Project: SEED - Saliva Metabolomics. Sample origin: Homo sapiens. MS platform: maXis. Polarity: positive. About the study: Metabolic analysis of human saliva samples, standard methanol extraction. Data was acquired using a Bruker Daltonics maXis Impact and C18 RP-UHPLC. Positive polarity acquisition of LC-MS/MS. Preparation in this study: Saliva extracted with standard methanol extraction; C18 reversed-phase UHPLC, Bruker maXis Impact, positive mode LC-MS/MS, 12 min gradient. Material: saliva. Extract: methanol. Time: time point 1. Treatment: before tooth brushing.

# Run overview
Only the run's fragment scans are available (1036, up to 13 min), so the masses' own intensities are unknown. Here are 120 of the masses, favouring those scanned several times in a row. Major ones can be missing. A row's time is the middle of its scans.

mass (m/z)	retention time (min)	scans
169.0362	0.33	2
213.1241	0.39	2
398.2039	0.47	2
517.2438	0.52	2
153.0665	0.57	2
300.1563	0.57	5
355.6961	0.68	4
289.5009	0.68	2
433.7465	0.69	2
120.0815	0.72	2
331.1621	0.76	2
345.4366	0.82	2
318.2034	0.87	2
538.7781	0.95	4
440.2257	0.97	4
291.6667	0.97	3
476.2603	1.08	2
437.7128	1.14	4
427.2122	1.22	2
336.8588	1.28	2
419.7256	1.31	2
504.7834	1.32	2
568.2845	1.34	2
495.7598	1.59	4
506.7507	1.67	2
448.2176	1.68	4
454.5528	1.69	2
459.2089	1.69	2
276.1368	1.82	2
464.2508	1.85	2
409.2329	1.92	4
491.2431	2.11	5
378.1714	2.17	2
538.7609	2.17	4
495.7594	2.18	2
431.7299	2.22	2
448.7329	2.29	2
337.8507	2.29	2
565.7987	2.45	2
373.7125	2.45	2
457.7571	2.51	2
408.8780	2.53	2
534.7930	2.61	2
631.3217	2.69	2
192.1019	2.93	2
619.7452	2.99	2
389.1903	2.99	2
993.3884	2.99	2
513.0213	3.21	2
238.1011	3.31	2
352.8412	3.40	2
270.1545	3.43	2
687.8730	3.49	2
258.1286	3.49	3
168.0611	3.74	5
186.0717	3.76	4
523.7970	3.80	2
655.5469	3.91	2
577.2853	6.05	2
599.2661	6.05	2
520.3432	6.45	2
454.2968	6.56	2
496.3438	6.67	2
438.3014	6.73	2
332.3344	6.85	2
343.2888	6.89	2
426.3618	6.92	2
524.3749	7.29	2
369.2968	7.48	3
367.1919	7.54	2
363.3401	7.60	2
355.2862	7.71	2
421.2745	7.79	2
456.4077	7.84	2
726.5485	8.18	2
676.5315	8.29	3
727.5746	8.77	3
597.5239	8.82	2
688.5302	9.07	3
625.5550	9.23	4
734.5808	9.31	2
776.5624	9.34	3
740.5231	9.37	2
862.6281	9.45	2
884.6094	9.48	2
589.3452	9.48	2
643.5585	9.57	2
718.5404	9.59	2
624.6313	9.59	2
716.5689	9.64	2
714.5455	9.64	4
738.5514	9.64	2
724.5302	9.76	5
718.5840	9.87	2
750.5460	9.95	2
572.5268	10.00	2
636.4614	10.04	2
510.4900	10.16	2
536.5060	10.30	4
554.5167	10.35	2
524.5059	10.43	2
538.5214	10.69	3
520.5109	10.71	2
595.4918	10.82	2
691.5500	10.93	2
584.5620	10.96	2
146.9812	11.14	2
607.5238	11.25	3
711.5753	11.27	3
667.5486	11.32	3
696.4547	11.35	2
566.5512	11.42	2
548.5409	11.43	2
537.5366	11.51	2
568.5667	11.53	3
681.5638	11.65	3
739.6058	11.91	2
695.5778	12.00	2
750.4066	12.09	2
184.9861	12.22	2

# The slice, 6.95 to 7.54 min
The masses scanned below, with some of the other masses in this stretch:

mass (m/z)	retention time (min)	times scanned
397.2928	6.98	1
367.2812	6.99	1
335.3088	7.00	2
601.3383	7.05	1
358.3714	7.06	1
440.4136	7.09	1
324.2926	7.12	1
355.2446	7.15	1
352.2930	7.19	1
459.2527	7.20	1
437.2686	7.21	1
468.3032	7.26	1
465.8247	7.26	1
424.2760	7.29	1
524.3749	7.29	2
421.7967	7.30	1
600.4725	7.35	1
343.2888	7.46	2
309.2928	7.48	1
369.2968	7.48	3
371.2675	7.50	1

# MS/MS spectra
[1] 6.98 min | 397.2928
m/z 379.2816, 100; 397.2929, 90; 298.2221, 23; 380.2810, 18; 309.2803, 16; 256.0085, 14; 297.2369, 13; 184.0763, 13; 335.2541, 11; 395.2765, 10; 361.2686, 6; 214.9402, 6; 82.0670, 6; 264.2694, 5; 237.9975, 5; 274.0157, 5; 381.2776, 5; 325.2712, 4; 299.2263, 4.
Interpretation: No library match. Formula: undetermined. Precursor loses H2O to 379.2816. By mass alone: 82.0670 C5H8N+.

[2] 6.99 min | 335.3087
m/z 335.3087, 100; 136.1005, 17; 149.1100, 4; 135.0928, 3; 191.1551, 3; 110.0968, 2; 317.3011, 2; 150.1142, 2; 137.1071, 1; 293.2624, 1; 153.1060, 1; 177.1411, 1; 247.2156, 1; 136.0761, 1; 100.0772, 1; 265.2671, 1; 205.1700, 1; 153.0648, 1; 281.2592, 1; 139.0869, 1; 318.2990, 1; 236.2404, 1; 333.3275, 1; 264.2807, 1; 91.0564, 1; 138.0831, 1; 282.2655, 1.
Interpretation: Ion formula C21H39N2O+; adduct and structure open.
Assigned peaks:
- 335.3087 precursor
- 293.2624 C18H33N2O+ (C3H6 lost)
- 281.2592 C17H33N2O+ (C4H6 lost)
- 265.2671 C17H33N2+ (C4H6O lost)
- 205.1700 C13H21N2+
- 191.1551 C12H19N2+
- 177.1411 C11H17N2+
- 139.0869 C7H11N2O+
- 137.1071 C8H13N2+
- 136.0761 C8H10NO+
- 135.0928 C8H11N2+
- 110.0968 C7H12N+
- 100.0772 C5H10NO+

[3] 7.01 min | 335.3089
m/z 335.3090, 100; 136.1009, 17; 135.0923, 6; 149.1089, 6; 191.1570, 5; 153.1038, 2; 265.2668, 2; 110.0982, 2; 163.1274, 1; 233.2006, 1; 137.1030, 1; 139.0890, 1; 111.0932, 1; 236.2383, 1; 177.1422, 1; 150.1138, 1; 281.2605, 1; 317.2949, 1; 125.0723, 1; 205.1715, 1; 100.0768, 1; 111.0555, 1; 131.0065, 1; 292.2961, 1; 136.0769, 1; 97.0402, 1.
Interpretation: Ion formula C21H39N2O+; adduct and structure open.
Assigned peaks:
- 335.3090 precursor
- 317.2949 C21H37N2+ (H2O lost)
- 281.2605 C17H33N2O+ (C4H6 lost)
- 265.2668 C17H33N2+ (C4H6O lost)
- 236.2383 C16H30N+ (C5H9NO lost)
- 205.1715 C13H21N2+
- 191.1570 C12H19N2+
- 153.1038 C8H13N2O+
- 149.1089 C9H13N2+
- 135.0923 C8H11N2+
- 125.0723 C6H9N2O+
- 111.0932 C6H11N2+
- 111.0555 C5H7N2O+
- 110.0982 C7H12N+
- 100.0768 C5H10NO+

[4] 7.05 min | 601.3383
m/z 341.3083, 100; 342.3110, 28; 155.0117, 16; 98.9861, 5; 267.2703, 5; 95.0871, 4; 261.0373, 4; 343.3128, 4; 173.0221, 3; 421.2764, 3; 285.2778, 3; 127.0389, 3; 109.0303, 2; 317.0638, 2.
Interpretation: Probably LPI 18:0, C27H53O12P, as [M+H]+.
Assigned peaks:
- 341.3083 C21H41O3+
- 267.2703 C18H35O+
- 155.0117 C3H8O5P+
- 98.9861 H4O4P+

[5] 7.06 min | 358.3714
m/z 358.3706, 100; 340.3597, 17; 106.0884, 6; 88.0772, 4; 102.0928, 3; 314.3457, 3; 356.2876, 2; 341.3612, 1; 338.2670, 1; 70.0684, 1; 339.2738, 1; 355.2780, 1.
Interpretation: Ion formula C22H48NO2+; adduct and structure open.
Assigned peaks:
- 358.3706 precursor
- 340.3597 C22H46NO+ (H2O lost)
- 314.3457 C20H44NO+ (C2H4O lost)

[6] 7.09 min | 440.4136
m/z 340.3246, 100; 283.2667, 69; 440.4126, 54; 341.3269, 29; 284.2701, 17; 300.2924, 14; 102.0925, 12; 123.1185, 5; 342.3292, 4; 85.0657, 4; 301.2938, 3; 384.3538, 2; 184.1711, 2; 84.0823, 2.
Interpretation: Ion C27H54NO3+, likely [M+H]+ of C27H53NO3; structure open.
Assigned peaks:
- 440.4126 precursor
- 340.3246 C21H42NO2+
- 300.2924 C18H38NO2+
- 283.2667 C18H35O2+
- 123.1185 C9H15+
- 102.0925 C5H12NO+
Chance of each structure for C27H53NO3 [M+H]+:
- CCCCCCCCCCCCCCCC(=O)OCCN1C(C)(C)CC(O)CC1(C)C (in silico) 21%
- something else 79%

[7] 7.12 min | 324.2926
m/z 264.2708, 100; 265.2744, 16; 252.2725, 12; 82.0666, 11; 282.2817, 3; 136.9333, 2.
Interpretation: Ion formula C20H38NO2+; adduct and structure open.
Assigned peaks:
- 264.2708 C18H34N+ (C2H4O2 lost)
- 252.2725 C17H34N+ (C3H4O2 lost)
- 82.0666 C5H8N+

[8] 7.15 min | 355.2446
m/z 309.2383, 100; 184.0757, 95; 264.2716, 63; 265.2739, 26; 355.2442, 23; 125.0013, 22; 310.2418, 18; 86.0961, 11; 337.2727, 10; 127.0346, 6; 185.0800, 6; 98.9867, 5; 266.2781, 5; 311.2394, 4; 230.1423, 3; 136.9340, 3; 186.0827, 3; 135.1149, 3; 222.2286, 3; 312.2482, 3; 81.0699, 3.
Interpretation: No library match. Formula candidates: C19H35N2O2S+, score 0.22. Precursor loses CH2O2 to 309.2383. By mass alone: 86.0961 C5H12N+.

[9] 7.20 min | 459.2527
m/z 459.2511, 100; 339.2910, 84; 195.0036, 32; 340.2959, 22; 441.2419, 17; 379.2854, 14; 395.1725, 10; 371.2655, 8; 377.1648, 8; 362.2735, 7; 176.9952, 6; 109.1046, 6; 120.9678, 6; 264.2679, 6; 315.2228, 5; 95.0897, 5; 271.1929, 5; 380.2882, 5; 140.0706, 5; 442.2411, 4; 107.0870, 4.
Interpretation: Ion C21H41NaO7P+, likely [M+Na]+ of C21H41O7P; structure open.
Assigned peaks:
- 459.2511 precursor
- 441.2419 C21H39NaO6P+ (H2O lost)
- 379.2854 C21H40NaO4+ (HPO3 lost)
- 339.2910 C19H40NaO3+
- 271.1929 C15H27O4+
- 195.0036 C3H9NaO6P+
- 107.0870 C8H11+

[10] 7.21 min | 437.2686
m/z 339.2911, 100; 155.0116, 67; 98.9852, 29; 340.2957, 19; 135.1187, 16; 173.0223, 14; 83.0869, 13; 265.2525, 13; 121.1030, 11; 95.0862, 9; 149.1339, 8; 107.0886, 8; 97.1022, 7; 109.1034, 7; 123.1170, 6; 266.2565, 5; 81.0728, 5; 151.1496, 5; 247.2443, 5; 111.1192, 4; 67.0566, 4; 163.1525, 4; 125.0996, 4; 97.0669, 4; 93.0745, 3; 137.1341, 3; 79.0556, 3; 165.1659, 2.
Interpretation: Comes out with scan 9, and together they fit one molecule, C21H41O7P, as [M+Na]+ there and [M+H]+ here. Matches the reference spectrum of LPA 18:1: C21H41O7P, ion [M+H]+. The chain is known only by its carbons and double bonds.
Assigned peaks:
- 339.2911 C21H39O3+ (H3PO4 lost)
- 265.2525 C18H33O+
- 247.2443 C18H31+
- 173.0223 C3H10O6P+
- 155.0116 C3H8O5P+
- 151.1496 C11H19+
- 149.1339 C11H17+
- 137.1341 C10H17+
- 135.1187 C10H15+
- 123.1170 C9H15+
- 121.1030 C9H13+
- 98.9852 H4O4P+
- 97.1022 C7H13+
- 95.0862 C7H11+
- 83.0869 C6H11+

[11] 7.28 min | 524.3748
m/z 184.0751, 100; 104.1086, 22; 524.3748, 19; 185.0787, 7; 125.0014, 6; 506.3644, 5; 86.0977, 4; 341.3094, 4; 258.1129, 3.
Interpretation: LPC 18:0, C26H54NO7P, [M+H]+; lysophosphatidylcholine by its class-specific fragments. Branching and the place of the chain on the backbone are not determined.
Assigned peaks:
- 524.3748 precursor
- 506.3644 C26H53NO6P+ (H2O lost)
- 184.0751 C5H15NO4P+
- 125.0014 C2H6O4P+
- 104.1086 C5H14NO+
- 86.0977 C5H12N+

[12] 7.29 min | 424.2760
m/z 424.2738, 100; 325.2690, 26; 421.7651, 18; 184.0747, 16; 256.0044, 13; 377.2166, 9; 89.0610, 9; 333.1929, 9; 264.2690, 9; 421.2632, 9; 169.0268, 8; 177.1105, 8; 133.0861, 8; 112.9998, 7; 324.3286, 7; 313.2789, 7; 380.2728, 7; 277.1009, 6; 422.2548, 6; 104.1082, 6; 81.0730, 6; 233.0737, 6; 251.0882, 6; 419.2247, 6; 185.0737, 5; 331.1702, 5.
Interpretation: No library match. Formula: undetermined. By mass alone: 104.1082 C5H14NO+, 89.0610 C4H9O2+. Often a marker: 104.1082 (choline), 89.0610 (polyethylene glycol unit); isomers are possible.

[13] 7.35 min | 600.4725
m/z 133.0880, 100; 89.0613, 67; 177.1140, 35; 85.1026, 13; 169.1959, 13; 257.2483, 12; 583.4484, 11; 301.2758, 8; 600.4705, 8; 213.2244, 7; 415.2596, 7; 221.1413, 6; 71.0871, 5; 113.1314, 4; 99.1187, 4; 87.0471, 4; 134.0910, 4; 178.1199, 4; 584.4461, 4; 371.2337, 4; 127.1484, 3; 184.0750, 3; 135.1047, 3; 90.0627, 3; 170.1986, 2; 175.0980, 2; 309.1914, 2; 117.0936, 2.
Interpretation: Neutral formula C30H62O10 ([M+NH4]+); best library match Polidocanol, SMILES CCCCCCCCCCCCOCCOCCOCCOCCOCCOCCOCCOCCOCCO. Chain isomers are possible.
Assigned peaks:
- 600.4705 precursor
- 309.1914 C14H29O7+
- 301.2758 C18H37O3+
- 257.2483 C16H33O2+
- 221.1413 C10H21O5+
- 213.2244 C14H29O+
- 177.1140 C8H17O4+
- 175.0980 C8H15O4+
- 169.1959 C12H25+
- 133.0880 C6H13O3+
- 127.1484 C9H19+
- 99.1187 C7H15+
- 89.0613 C4H9O2+
- 85.1026 C6H13+
- 71.0871 C5H11+

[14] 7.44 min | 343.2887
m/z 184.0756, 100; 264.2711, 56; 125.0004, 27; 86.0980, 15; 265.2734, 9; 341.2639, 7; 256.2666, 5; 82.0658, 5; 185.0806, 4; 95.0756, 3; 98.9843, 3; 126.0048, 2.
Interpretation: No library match. Formula candidates: C21H35N4+, score 0.31. By mass alone: 86.0980 C5H12N+, 82.0658 C5H8N+.

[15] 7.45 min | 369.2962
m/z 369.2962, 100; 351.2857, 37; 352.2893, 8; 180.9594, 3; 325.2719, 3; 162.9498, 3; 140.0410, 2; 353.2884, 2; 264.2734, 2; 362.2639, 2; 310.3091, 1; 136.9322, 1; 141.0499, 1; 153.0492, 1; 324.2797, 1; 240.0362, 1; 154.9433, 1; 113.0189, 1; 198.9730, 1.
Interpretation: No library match. Formula candidates: C21H41N2OS+, score 0.22. Precursor loses H2O to 351.2857.

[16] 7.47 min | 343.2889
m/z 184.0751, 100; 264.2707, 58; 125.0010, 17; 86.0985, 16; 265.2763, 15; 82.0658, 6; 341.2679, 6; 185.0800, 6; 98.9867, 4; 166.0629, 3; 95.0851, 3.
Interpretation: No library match. Formula candidates: C21H35N4+, score 0.28. By mass alone: 82.0658 C5H8N+.

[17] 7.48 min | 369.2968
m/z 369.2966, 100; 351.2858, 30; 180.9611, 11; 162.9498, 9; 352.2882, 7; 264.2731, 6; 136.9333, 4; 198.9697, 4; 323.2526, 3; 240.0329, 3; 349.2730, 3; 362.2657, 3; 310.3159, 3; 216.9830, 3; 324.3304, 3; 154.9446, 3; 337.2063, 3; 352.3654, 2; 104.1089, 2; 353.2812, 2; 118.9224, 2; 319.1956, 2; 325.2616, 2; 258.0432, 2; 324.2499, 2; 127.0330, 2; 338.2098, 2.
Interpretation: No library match. Formula: undetermined. Precursor loses H2O to 351.2858. By mass alone: 104.1089 C5H14NO+.

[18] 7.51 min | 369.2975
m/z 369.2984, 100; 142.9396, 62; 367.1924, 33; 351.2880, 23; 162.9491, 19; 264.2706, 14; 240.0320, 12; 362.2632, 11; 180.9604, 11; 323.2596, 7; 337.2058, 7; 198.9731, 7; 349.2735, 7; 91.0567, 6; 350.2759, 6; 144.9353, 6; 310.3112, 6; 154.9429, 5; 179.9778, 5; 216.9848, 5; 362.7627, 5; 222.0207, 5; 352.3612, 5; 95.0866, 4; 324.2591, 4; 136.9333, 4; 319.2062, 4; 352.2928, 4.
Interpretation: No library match. Formula: undetermined. Precursor loses H2O to 351.2880. By mass alone: 95.0866 C7H11+.

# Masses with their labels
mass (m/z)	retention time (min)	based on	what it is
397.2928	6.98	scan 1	unknown
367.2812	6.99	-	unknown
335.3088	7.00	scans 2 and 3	C21H39N2O+
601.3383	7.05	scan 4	likely LPI 18:0, C27H53O12P [M+H]+
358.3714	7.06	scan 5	C22H48NO2+
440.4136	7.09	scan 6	probably C27H53NO3 [M+H]+
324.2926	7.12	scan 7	C20H38NO2+
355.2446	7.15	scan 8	unknown
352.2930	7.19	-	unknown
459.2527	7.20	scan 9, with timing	probably [M+Na]+ of the molecule that gives 437.2686 (putatively LPA 18:1)
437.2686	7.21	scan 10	putatively LPA 18:1, C21H41O7P [M+H]+
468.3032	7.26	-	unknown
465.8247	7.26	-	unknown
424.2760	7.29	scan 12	unknown
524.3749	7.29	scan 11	LPC 18:0, C26H54NO7P [M+H]+
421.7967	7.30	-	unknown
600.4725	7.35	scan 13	putatively Polidocanol or an isomer, C30H62O10 [M+NH4]+, usually a lab contaminant
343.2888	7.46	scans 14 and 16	unknown
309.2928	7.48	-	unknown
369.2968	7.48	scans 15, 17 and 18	unknown
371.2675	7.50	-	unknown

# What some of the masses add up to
- At 7.21 min, 2 masses probably come from one molecule, putatively LPA 18:1 (C21H41O7P): 437.2686 [M+H]+ and 459.2527 [M+Na]+.